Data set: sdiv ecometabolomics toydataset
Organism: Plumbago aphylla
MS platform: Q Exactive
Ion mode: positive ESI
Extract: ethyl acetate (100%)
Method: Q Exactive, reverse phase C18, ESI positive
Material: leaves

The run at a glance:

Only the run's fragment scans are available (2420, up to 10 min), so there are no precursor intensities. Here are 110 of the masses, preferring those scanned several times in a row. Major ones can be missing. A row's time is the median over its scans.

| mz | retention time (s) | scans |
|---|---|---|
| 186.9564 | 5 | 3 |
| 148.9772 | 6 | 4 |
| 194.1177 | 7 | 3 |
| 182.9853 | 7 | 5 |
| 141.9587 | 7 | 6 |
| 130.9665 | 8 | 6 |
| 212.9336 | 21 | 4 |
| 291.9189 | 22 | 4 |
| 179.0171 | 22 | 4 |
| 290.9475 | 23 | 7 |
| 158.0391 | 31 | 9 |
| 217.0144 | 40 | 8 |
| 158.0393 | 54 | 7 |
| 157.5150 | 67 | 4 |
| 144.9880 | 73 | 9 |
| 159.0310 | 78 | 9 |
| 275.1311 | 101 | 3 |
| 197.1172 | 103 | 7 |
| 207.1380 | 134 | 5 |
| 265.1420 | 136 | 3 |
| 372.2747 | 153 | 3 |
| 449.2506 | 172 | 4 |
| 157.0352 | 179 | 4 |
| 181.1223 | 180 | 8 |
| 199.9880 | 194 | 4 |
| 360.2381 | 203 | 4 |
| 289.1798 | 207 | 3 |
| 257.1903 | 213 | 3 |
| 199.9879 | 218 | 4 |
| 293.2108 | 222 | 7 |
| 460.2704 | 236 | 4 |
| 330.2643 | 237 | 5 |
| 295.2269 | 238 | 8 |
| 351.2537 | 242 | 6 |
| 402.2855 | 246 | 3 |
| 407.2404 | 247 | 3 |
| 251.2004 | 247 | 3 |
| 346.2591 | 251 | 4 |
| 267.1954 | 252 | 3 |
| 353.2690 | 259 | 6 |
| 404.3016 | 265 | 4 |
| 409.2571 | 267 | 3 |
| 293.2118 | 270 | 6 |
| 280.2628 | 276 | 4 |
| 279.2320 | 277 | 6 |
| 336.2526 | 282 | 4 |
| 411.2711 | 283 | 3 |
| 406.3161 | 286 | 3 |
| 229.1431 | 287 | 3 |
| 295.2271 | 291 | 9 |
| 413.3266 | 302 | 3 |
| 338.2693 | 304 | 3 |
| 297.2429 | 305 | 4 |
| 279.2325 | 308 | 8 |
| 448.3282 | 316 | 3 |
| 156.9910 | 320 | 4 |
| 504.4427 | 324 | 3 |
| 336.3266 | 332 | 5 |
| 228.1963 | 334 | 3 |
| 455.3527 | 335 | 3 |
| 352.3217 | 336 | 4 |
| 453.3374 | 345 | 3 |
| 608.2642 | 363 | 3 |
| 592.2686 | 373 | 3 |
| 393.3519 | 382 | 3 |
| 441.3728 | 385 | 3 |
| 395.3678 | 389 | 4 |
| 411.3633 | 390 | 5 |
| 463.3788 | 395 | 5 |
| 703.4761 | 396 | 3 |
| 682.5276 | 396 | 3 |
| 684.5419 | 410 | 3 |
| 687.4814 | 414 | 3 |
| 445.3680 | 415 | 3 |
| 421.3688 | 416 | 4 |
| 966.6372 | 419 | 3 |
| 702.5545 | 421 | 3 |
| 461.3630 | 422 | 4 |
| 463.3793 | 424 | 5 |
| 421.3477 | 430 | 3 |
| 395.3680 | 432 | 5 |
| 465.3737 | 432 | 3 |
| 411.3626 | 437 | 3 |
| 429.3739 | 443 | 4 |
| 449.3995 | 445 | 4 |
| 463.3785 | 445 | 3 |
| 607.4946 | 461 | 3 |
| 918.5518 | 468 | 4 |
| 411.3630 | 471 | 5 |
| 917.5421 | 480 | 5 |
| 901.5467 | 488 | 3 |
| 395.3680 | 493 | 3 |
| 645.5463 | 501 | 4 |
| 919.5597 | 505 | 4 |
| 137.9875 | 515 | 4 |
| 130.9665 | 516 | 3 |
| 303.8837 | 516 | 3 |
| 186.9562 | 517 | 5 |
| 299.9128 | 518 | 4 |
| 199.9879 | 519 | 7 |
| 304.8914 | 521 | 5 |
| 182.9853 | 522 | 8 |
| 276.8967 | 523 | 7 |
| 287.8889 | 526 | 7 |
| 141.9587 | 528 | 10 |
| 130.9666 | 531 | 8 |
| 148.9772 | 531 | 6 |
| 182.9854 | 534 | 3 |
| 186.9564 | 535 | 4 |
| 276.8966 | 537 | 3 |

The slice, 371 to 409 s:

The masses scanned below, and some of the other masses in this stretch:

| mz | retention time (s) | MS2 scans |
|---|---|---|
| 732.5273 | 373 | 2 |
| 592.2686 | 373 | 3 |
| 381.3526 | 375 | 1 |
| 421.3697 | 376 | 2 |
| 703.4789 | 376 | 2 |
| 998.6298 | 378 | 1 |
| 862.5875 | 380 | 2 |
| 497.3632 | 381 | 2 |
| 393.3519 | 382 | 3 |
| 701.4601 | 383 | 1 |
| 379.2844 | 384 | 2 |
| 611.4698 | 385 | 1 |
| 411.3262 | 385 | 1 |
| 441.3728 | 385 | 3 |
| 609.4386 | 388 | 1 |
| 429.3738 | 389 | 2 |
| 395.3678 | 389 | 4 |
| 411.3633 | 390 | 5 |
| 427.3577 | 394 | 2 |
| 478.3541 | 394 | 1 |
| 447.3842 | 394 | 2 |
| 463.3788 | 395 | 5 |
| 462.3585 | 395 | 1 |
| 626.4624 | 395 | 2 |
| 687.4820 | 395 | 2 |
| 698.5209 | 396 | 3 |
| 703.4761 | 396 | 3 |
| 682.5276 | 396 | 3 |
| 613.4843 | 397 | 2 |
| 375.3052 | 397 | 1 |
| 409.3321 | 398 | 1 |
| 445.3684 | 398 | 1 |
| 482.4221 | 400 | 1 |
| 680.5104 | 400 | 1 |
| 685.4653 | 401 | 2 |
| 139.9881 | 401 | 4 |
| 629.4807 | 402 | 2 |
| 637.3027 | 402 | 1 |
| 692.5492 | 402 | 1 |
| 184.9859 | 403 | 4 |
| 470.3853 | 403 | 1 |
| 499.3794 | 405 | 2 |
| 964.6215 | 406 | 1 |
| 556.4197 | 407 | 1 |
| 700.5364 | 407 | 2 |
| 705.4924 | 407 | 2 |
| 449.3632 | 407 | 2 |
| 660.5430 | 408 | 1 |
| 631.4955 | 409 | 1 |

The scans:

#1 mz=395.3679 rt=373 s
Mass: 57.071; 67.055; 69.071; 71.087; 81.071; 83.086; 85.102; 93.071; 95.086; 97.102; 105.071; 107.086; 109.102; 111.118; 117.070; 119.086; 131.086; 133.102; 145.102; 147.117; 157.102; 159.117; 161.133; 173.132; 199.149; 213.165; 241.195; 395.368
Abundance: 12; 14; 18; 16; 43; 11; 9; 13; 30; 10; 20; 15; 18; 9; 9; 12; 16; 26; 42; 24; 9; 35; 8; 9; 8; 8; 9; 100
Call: Likely formula C29H50O2 ([M+H-2H2O]+, ion C29H47+). Estimated probability 0.86.
Assigned peaks: 395.368 = C29H47+ (precursor); 241.195 = C18H25+ (loss of C11H22); 213.165 = C16H21+ (loss of C13H26); 199.149 = C15H19+ (loss of C14H28); 173.132 = C13H17+; 161.133 = C12H17+; 159.117 = C12H15+; 157.102 = C12H13+; 147.117 = C11H15+; 145.102 = C11H13+; 131.086 = C10H11+; 119.086 = C9H11+; 117.070 = C9H9+; 111.118 = C8H15+; 109.102 = C8H13+; 107.086 = C8H11+; 105.071 = C8H9+; 97.102 = C7H13+; 95.086 = C7H11+; 93.071 = C7H9+; 85.102 = C6H13+; 83.086 = C6H11+; 81.071 = C6H9+; 71.087 = C5H11+; 69.071 = C5H9+; 67.055 = C5H7+; 57.071 = C4H9+

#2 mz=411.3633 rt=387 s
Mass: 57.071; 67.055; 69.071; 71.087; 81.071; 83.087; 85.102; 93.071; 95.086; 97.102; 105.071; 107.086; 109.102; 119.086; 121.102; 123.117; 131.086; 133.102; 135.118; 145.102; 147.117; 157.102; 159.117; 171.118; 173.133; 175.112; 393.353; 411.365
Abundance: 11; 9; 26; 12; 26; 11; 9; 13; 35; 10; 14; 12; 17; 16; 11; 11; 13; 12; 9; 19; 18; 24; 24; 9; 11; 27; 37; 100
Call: Ion formula C29H47O+; adduct and structure open. Estimated probability 1.00. Class: Steroids and steroid derivatives.
Assigned peaks: 411.365 = C29H47O+ (precursor); 393.353 = C29H45+ (loss of H2O); 175.112 = C12H15O+; 173.133 = C13H17+; 171.118 = C13H15+; 159.117 = C12H15+; 157.102 = C12H13+; 147.117 = C11H15+; 145.102 = C11H13+; 135.118 = C10H15+; 131.086 = C10H11+; 123.117 = C9H15+; 121.102 = C9H13+; 119.086 = C9H11+; 109.102 = C8H13+; 107.086 = C8H11+; 105.071 = C8H9+; 97.102 = C7H13+; 95.086 = C7H11+; 93.071 = C7H9+; 85.102 = C6H13+; 83.087 = C6H11+; 81.071 = C6H9+; 71.087 = C5H11+; 69.071 = C5H9+; 67.055 = C5H7+; 57.071 = C4H9+

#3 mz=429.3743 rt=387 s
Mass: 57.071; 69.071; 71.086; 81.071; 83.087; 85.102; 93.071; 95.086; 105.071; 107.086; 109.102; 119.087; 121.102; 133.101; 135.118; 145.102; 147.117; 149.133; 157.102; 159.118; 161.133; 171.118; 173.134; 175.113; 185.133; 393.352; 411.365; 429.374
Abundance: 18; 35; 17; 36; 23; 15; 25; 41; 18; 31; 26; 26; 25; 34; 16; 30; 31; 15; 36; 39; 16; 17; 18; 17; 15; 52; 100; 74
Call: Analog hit: cholestan-6-oxo-3,5-diol (LMST01010126) | CC(C)CCCC(C)C1CCC2C3CC(=O)C4(O)CC(O)CCC4(C)C3CCC12C | [M+H-H2O]+ | delta +28.0313 | +C2H4. Ion formula C29H49O2+.
Assigned peaks: 429.374 = C29H49O2+ (precursor); 411.365 = C29H47O+ (loss of H2O); 393.352 = C29H45+ (loss of 2 H2O); 185.133 = C14H17+; 175.113 = C12H15O+; 173.134 = C13H17+; 171.118 = C13H15+; 161.133 = C12H17+; 159.118 = C12H15+; 157.102 = C12H13+; 149.133 = C11H17+; 147.117 = C11H15+; 145.102 = C11H13+; 135.118 = C10H15+; 121.102 = C9H13+; 119.087 = C9H11+; 109.102 = C8H13+; 107.086 = C8H11+; 105.071 = C8H9+; 95.086 = C7H11+; 93.071 = C7H9+; 85.102 = C6H13+; 83.087 = C6H11+; 81.071 = C6H9+; 71.086 = C5H11+; 69.071 = C5H9+; 57.071 = C4H9+

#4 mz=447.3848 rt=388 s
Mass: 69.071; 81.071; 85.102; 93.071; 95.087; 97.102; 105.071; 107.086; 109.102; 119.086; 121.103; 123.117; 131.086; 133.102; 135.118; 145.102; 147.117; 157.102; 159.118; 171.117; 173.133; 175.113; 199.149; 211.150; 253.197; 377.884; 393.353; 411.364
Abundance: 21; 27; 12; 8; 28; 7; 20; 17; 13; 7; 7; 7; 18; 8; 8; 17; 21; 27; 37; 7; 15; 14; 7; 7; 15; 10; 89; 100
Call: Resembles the [M+H]+ spectrum of cholestan-6-oxo-3,5-diol (LMST01010126) (CC(C)CCCC(C)C1CCC2C3CC(=O)C4(O)CC(O)CCC4(C)C3CCC12C, m/z 419.3520); the precursor differs by +C2H4. That gives C29H50O3 ([M+H]+). The scaffold is a hypothesis.
Assigned peaks: 411.364 = C29H47O+ (loss of 2 H2O); 393.353 = C29H45+ (loss of 3 H2O); 211.150 = C16H19+; 199.149 = C15H19+; 175.113 = C12H15O+; 173.133 = C13H17+; 171.117 = C13H15+; 159.118 = C12H15+; 157.102 = C12H13+; 147.117 = C11H15+; 145.102 = C11H13+; 135.118 = C10H15+; 131.086 = C10H11+; 123.117 = C9H15+; 121.103 = C9H13+; 119.086 = C9H11+; 109.102 = C8H13+; 107.086 = C8H11+; 105.071 = C8H9+; 97.102 = C7H13+; 95.087 = C7H11+; 93.071 = C7H9+; 85.102 = C6H13+; 81.071 = C6H9+; 69.071 = C5H9+

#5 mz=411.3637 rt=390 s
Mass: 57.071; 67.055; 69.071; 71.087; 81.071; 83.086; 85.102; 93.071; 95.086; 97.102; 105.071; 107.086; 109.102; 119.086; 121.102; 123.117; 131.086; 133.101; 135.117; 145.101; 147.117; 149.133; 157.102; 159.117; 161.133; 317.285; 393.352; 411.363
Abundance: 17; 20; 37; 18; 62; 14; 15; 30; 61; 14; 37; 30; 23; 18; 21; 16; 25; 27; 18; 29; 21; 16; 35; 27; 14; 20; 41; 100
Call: Elutes with scan 4, and the two masses fit one molecule, C29H50O3, as [M+H]+ there and [M+H-2H2O]+ here. So this ion is probably C29H47O+.
Assigned peaks: 411.363 = C29H47O+ (precursor); 393.352 = C29H45+ (loss of H2O); 161.133 = C12H17+; 159.117 = C12H15+; 157.102 = C12H13+; 149.133 = C11H17+; 147.117 = C11H15+; 145.101 = C11H13+; 135.117 = C10H15+; 131.086 = C10H11+; 123.117 = C9H15+; 121.102 = C9H13+; 119.086 = C9H11+; 109.102 = C8H13+; 107.086 = C8H11+; 105.071 = C8H9+; 97.102 = C7H13+; 95.086 = C7H11+; 93.071 = C7H9+; 85.102 = C6H13+; 83.086 = C6H11+; 81.071 = C6H9+; 71.087 = C5H11+; 69.071 = C5H9+; 67.055 = C5H7+; 57.071 = C4H9+

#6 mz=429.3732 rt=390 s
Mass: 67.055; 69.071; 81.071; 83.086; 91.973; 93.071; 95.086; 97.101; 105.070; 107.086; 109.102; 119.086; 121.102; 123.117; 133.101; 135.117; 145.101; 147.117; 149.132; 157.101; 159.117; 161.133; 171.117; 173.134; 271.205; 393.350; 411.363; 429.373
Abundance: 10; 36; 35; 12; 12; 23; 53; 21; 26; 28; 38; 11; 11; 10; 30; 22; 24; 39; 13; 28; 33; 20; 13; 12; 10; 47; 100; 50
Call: Likely formula C29H48O2 ([M+H]+, ion C29H49O2+). Estimated probability 0.73.
Ranked candidates for C29H48O2 [M+H]+: 6alpha-hydroxystigmast-4-en-3-one, CCC(CCC(C)C1CCC2C3CC(O)C4=CC(=O)CCC4(C)C3CCC12C)C(C)C 0.07; CCC(CCC(C)C1CCC2C3C(=O)C=C4CC(O)CCC4(C)C3CCC12C)C(C)C 0.07; none of these 0.86
Assigned peaks: 429.373 = C29H49O2+ (precursor); 411.363 = C29H47O+ (loss of H2O); 393.350 = C29H45+ (loss of 2 H2O); 271.205 = C19H27O+ (loss of C10H22O); 173.134 = C13H17+; 171.117 = C13H15+; 161.133 = C12H17+; 159.117 = C12H15+; 157.101 = C12H13+; 149.132 = C11H17+; 147.117 = C11H15+; 145.101 = C11H13+; 135.117 = C10H15+; 123.117 = C9H15+; 121.102 = C9H13+; 119.086 = C9H11+; 109.102 = C8H13+; 107.086 = C8H11+; 105.070 = C8H9+; 97.101 = C7H13+; 95.086 = C7H11+; 93.071 = C7H9+; 83.086 = C6H11+; 81.071 = C6H9+; 69.071 = C5H9+; 67.055 = C5H7+

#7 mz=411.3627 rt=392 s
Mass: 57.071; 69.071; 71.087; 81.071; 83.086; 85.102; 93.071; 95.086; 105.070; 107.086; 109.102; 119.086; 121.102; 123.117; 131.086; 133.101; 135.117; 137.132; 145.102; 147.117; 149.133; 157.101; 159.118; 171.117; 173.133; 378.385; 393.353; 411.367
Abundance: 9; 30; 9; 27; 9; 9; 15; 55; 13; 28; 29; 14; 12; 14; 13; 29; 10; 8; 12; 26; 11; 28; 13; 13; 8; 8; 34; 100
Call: Comes out with scan 4, and the two masses fit one molecule, C29H50O3, as [M+H]+ there and [M+H-2H2O]+ here. So this ion is probably C29H47O+.
Assigned peaks: 411.367 = C29H47O+ (precursor); 393.353 = C29H45+ (loss of H2O); 173.133 = C13H17+; 171.117 = C13H15+; 159.118 = C12H15+; 157.101 = C12H13+; 149.133 = C11H17+; 147.117 = C11H15+; 145.102 = C11H13+; 137.132 = C10H17+; 135.117 = C10H15+; 131.086 = C10H11+; 123.117 = C9H15+; 121.102 = C9H13+; 119.086 = C9H11+; 109.102 = C8H13+; 107.086 = C8H11+; 105.070 = C8H9+; 95.086 = C7H11+; 93.071 = C7H9+; 85.102 = C6H13+; 83.086 = C6H11+; 81.071 = C6H9+; 71.087 = C5H11+; 69.071 = C5H9+; 57.071 = C4H9+

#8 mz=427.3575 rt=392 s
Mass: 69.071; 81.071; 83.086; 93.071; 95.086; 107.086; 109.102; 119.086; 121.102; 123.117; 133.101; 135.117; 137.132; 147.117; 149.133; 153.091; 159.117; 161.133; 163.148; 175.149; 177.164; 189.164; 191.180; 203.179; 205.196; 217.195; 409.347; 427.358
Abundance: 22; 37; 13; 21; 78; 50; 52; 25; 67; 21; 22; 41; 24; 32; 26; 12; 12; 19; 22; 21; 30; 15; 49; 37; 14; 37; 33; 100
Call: Ion formula C29H47O2+; adduct and structure open. Estimated probability 0.97. Class: Prenol lipids.
Assigned peaks: 427.358 = C29H47O2+ (precursor); 409.347 = C29H45O+ (loss of H2O); 217.195 = C16H25+; 205.196 = C15H25+; 203.179 = C15H23+; 191.180 = C14H23+; 189.164 = C14H21+; 177.164 = C13H21+; 175.149 = C13H19+; 163.148 = C12H19+; 161.133 = C12H17+; 159.117 = C12H15+; 153.091 = C9H13O2+; 149.133 = C11H17+; 147.117 = C11H15+; 137.132 = C10H17+; 135.117 = C10H15+; 123.117 = C9H15+; 121.102 = C9H13+; 119.086 = C9H11+; 109.102 = C8H13+; 107.086 = C8H11+; 95.086 = C7H11+; 93.071 = C7H9+; 83.086 = C6H11+; 81.071 = C6H9+; 69.071 = C5H9+

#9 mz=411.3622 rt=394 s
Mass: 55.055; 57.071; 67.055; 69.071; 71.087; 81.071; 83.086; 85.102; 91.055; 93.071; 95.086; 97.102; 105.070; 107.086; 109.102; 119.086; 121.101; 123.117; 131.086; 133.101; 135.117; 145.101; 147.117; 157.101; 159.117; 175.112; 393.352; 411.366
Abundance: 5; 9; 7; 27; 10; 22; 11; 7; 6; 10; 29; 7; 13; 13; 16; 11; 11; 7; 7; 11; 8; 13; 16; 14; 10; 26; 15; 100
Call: Appears at about the same time as scan 4, and the two masses fit one molecule, C29H50O3, as [M+H]+ there and [M+H-2H2O]+ here. That would make the ion C29H47O+.
Ranked candidates: Stigmasta-3,5-dien-7-one, CCC(CCC(C)C1CCC2C3C(=O)C=C4C=CCCC4(C)C3CCC12C)C(C)C as [M+H]+ 0.32; CCC(CCC(C)C1CCC2C3C(=O)C=C4CC(O)CCC4(C)C3CCC12C)C(C)C as [M+H-H2O]+ 0.06; Stigmasta-4,6-dien-3-one, CCC(CCC(C)C1CCC2C3C=CC4=CC(=O)CCC4(C)C3CCC12C)C(C)C as [M+H]+ 0.04; none of these 0.58
Assigned peaks: 411.366 = C29H47O+ (precursor); 393.352 = C29H45+ (loss of H2O); 175.112 = C12H15O+; 159.117 = C12H15+; 157.101 = C12H13+; 147.117 = C11H15+; 145.101 = C11H13+; 135.117 = C10H15+; 131.086 = C10H11+; 123.117 = C9H15+; 121.101 = C9H13+; 119.086 = C9H11+; 109.102 = C8H13+; 107.086 = C8H11+; 105.070 = C8H9+; 97.102 = C7H13+; 95.086 = C7H11+; 93.071 = C7H9+; 91.055 = C7H7+; 85.102 = C6H13+; 83.086 = C6H11+; 81.071 = C6H9+; 71.087 = C5H11+; 69.071 = C5H9+; 67.055 = C5H7+; 57.071 = C4H9+; 55.055 = C4H7+

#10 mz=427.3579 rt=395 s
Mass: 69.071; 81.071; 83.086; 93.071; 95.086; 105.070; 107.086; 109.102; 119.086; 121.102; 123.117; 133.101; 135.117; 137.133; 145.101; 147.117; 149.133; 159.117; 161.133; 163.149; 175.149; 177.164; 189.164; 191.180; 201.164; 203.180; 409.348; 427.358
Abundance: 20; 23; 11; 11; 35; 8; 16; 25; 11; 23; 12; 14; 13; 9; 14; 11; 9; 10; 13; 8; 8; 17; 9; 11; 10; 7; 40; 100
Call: Ion formula C29H47O2+; adduct and structure open. Estimated probability 1.00.
Assigned peaks: 427.358 = C29H47O2+ (precursor); 409.348 = C29H45O+ (loss of H2O); 203.180 = C15H23+; 201.164 = C15H21+; 191.180 = C14H23+; 189.164 = C14H21+; 177.164 = C13H21+; 175.149 = C13H19+; 163.149 = C12H19+; 161.133 = C12H17+; 159.117 = C12H15+; 149.133 = C11H17+; 147.117 = C11H15+; 145.101 = C11H13+; 137.133 = C10H17+; 135.117 = C10H15+; 123.117 = C9H15+; 121.102 = C9H13+; 119.086 = C9H11+; 109.102 = C8H13+; 107.086 = C8H11+; 105.070 = C8H9+; 95.086 = C7H11+; 93.071 = C7H9+; 83.086 = C6H11+; 81.071 = C6H9+; 69.071 = C5H9+

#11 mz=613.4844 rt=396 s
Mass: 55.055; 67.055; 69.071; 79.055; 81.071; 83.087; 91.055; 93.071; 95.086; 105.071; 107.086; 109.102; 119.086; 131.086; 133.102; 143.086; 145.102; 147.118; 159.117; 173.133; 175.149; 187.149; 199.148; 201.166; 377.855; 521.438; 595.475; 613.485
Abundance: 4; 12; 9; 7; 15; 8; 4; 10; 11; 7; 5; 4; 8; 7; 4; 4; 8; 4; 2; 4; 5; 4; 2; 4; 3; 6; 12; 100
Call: Ion formula C39H65O5+; adduct and structure open. Estimated probability 0.99.
Assigned peaks: 613.485 = C39H65O5+ (precursor); 595.475 = C39H63O4+ (loss of H2O); 521.438 = C36H57O2+ (loss of C3H8O3); 201.166 = C15H21+; 199.148 = C15H19+; 187.149 = C14H19+; 175.149 = C13H19+; 173.133 = C13H17+; 159.117 = C12H15+; 147.118 = C11H15+; 145.102 = C11H13+; 143.086 = C11H11+; 131.086 = C10H11+; 119.086 = C9H11+; 109.102 = C8H13+; 107.086 = C8H11+; 105.071 = C8H9+; 95.086 = C7H11+; 93.071 = C7H9+; 91.055 = C7H7+; 83.087 = C6H11+; 81.071 = C6H9+; 79.055 = C6H7+; 69.071 = C5H9+; 67.055 = C5H7+; 55.055 = C4H7+

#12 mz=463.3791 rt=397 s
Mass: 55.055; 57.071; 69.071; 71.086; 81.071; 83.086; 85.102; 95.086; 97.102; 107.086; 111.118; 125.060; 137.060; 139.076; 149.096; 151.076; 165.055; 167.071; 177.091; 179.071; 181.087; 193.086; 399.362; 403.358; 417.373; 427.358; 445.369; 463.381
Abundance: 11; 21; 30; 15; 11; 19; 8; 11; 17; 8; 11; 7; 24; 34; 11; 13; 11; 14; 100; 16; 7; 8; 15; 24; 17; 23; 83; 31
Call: Ion formula C29H51O4+; adduct and structure open. Estimated probability 0.99.
Assigned peaks: 463.381 = C29H51O4+ (precursor); 445.369 = C29H49O3+ (loss of H2O); 427.358 = C29H47O2+ (loss of 2 H2O); 417.373 = C28H49O2+ (loss of CH2O2); 403.358 = C27H47O2+ (loss of C2H4O2); 399.362 = C28H47O+ (loss of CH2O2 + H2O); 193.086 = C11H13O3+; 181.087 = C10H13O3+; 179.071 = C10H11O3+; 177.091 = C11H13O2+; 167.071 = C9H11O3+; 165.055 = C9H9O3+; 151.076 = C9H11O2+; 149.096 = C10H13O+; 139.076 = C8H11O2+; 137.060 = C8H9O2+; 125.060 = C7H9O2+; 111.118 = C8H15+; 107.086 = C8H11+; 97.102 = C7H13+; 95.086 = C7H11+; 85.102 = C6H13+; 83.086 = C6H11+; 81.071 = C6H9+; 71.086 = C5H11+; 69.071 = C5H9+; 57.071 = C4H9+; 55.055 = C4H7+

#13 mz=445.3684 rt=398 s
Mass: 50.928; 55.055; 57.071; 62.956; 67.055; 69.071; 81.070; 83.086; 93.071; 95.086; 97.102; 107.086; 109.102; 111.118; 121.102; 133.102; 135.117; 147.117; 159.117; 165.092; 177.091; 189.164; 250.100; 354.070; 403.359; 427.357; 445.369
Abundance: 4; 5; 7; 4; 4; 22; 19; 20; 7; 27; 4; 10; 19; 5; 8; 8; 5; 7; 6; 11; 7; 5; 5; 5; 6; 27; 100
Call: Ion formula C29H49O3+; adduct and structure open. Estimated probability 0.95.
Assigned peaks: 445.369 = C29H49O3+ (precursor); 427.357 = C29H47O2+ (loss of H2O); 403.359 = C27H47O2+ (loss of C2H2O); 189.164 = C14H21+; 177.091 = C11H13O2+; 165.092 = C10H13O2+; 159.117 = C12H15+; 147.117 = C11H15+; 135.117 = C10H15+; 121.102 = C9H13+; 111.118 = C8H15+; 109.102 = C8H13+; 107.086 = C8H11+; 97.102 = C7H13+; 95.086 = C7H11+; 93.071 = C7H9+; 83.086 = C6H11+; 81.070 = C6H9+; 69.071 = C5H9+; 67.055 = C5H7+; 57.071 = C4H9+; 55.055 = C4H7+

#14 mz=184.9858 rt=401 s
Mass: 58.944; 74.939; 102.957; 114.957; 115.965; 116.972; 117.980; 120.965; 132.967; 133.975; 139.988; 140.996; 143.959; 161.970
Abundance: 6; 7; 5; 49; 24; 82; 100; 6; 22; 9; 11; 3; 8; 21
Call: Reads as inorganic or metal-containing ion. Estimated probability 0.80.

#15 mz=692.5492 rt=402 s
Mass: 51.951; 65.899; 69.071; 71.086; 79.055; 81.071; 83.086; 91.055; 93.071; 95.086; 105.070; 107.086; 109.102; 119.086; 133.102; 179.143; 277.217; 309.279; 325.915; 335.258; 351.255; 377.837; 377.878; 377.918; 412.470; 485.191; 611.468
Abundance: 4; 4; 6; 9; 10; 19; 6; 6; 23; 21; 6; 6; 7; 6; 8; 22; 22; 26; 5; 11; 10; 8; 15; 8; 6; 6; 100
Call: Small ions: 119.086 C9H11+, 109.102 C8H13+, 107.086 C8H11+, 105.070 C8H9+, 95.086 C7H11+, 93.071 C7H9+, 91.055 C7H7+, 83.086 C6H11+, 81.071 C6H9+, 79.055 C6H7+, 71.086 C5H11+, 69.071 C5H9+. Formula candidates: C41H74NO7+ 0.33. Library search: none.

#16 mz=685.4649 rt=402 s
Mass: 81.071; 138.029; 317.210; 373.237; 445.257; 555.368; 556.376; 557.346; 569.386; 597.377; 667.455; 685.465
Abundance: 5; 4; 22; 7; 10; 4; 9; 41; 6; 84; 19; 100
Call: Ion formula probably C39H66NaO8+. Another ion of the same compound would help confirm this. Estimated probability 0.55.
Assigned peaks: 685.465 = C39H66NaO8+ (precursor); 667.455 = C39H64NaO7+ (loss of H2O); 597.377 = C34H54NaO7+ (loss of C5H12O); 569.386 = C33H54NaO6+ (loss of C6H12O2); 557.346 = C31H50NaO7+ (loss of C8H16O); 556.376 = C32H53NaO6+•; 555.368 = C32H52NaO6+ (loss of C7H14O2); 445.257 = C24H38NaO6+; 317.210 = C18H30NaO3+; 81.071 = C6H9+

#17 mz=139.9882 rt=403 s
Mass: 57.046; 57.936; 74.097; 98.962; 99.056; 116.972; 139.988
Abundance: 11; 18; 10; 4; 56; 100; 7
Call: Formula: undetermined. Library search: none.

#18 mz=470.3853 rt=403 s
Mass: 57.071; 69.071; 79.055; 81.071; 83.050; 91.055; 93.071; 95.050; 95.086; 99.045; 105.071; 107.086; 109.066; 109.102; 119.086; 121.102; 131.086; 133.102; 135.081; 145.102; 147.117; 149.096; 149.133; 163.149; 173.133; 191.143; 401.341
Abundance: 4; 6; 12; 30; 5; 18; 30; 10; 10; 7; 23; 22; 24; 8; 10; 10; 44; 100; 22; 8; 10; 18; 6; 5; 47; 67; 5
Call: Formula candidates: C27H52NO5+ 0.79. Under C27H52NO5+: assigned product ions: 191.143 C13H19O+, 173.133 C13H17+, 163.149 C12H19+, 149.133 C11H17+, 149.096 C10H13O+, 147.117 C11H15+, 145.102 C11H13+, 135.081 C9H11O+, 131.086 C10H11+, 121.102 C9H13+, 119.086 C9H11+, 109.102 C8H13+, 109.066 C7H9O+, 107.086 C8H11+, 105.071 C8H9+, 99.045 C5H7O2+, 95.086 C7H11+, 95.050 C6H7O+, 93.071 C7H9+, 91.055 C7H7+, 83.050 C5H7O+, 81.071 C6H9+, 79.055 C6H7+, 69.071 C5H9+, 57.071 C4H9+. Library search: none.

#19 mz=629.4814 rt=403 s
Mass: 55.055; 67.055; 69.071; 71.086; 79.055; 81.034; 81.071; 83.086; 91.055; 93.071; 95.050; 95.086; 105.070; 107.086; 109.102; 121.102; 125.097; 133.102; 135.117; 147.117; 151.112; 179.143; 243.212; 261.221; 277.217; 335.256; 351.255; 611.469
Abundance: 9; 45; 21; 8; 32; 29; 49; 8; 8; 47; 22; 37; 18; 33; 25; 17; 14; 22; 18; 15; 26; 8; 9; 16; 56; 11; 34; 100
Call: Ion formula probably C39H65O6+.
Assigned peaks: 611.469 = C39H63O5+ (loss of H2O); 351.255 = C21H35O4+; 277.217 = C18H29O2+; 261.221 = C18H29O+; 243.212 = C18H27+; 179.143 = C12H19O+; 151.112 = C10H15O+; 147.117 = C11H15+; 135.117 = C10H15+; 125.097 = C8H13O+; 121.102 = C9H13+; 109.102 = C8H13+; 107.086 = C8H11+; 105.070 = C8H9+; 95.086 = C7H11+; 95.050 = C6H7O+; 93.071 = C7H9+; 91.055 = C7H7+; 83.086 = C6H11+; 81.071 = C6H9+; 81.034 = C5H5O+; 79.055 = C6H7+; 71.086 = C5H11+; 69.071 = C5H9+; 67.055 = C5H7+; 55.055 = C4H7+

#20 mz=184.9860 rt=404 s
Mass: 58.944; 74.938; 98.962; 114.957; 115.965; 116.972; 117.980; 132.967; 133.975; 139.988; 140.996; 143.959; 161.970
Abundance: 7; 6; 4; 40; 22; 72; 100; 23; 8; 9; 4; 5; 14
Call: Reads as inorganic or metal-containing ion. Estimated probability 0.80.

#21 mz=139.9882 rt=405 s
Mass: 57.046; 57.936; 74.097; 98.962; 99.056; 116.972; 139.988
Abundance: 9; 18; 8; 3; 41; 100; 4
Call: Formula: undetermined. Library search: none.

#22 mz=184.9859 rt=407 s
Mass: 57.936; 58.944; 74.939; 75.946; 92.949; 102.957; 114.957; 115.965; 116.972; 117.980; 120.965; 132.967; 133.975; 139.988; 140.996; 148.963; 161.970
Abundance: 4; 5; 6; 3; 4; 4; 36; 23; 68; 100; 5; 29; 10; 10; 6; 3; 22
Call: Reads as inorganic or metal-containing ion. Estimated probability 0.80.

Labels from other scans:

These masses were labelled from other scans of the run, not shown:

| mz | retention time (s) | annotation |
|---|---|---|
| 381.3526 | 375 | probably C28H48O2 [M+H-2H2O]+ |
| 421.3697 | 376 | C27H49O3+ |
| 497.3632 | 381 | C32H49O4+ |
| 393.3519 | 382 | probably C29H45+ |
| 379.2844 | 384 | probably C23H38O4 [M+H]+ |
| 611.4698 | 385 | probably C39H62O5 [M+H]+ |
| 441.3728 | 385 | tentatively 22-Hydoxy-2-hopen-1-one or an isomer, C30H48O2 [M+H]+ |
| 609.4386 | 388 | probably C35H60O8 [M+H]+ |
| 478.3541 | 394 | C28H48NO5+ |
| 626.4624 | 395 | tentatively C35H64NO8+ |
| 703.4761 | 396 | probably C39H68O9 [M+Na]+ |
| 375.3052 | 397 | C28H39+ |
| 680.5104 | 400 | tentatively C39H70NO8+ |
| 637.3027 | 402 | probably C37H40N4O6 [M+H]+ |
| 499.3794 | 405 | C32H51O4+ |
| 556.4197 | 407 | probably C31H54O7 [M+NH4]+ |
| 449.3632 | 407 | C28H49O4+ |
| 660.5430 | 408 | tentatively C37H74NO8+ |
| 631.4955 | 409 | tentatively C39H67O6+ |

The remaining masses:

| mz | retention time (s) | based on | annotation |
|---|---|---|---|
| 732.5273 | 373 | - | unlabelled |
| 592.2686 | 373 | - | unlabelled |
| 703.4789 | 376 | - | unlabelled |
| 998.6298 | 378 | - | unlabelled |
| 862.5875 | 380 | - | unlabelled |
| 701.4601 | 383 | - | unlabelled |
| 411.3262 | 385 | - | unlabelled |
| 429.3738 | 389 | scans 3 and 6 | probably C29H48O2 [M+H]+ |
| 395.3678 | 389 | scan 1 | probably C29H50O2 [M+H-2H2O]+ |
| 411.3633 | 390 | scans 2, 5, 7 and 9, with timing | probably [M+H-H2O]+ of the molecule that gives 429.3738 (C29H48O2) |
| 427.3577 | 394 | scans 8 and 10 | C29H47O2+ |
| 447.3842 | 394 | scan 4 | probably C29H50O3 [M+H]+ |
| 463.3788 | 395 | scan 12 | C29H51O4+ |
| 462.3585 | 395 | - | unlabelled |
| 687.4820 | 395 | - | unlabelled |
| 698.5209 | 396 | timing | probably [M+NH4]+ of the molecule that gives 703.4761 (C39H68O9) |
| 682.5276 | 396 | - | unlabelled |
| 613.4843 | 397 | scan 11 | C39H65O5+ |
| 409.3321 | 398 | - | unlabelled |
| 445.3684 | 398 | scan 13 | C29H49O3+ |
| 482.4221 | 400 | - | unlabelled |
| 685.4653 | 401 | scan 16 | tentatively C39H66NaO8+ |
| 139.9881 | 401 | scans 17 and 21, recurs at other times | unlabelled (perhaps background, or a peak's tail) |
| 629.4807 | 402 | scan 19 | tentatively C39H65O6+ |
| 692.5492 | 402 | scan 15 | unlabelled |
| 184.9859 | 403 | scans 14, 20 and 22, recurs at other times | probably an inorganic or metal-containing ion (perhaps background, or a peak's tail) |
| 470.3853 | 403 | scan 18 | unlabelled |
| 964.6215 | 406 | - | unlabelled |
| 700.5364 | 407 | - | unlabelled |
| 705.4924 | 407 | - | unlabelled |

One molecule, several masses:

- At 389 s, 2 masses probably come from one molecule, C29H48O2: 429.3738 [M+H]+ and 411.3633 [M+H-H2O]+.
- At 396 s, 2 masses probably come from one molecule, C39H68O9: 703.4761 [M+Na]+ and 698.5209 [M+NH4]+.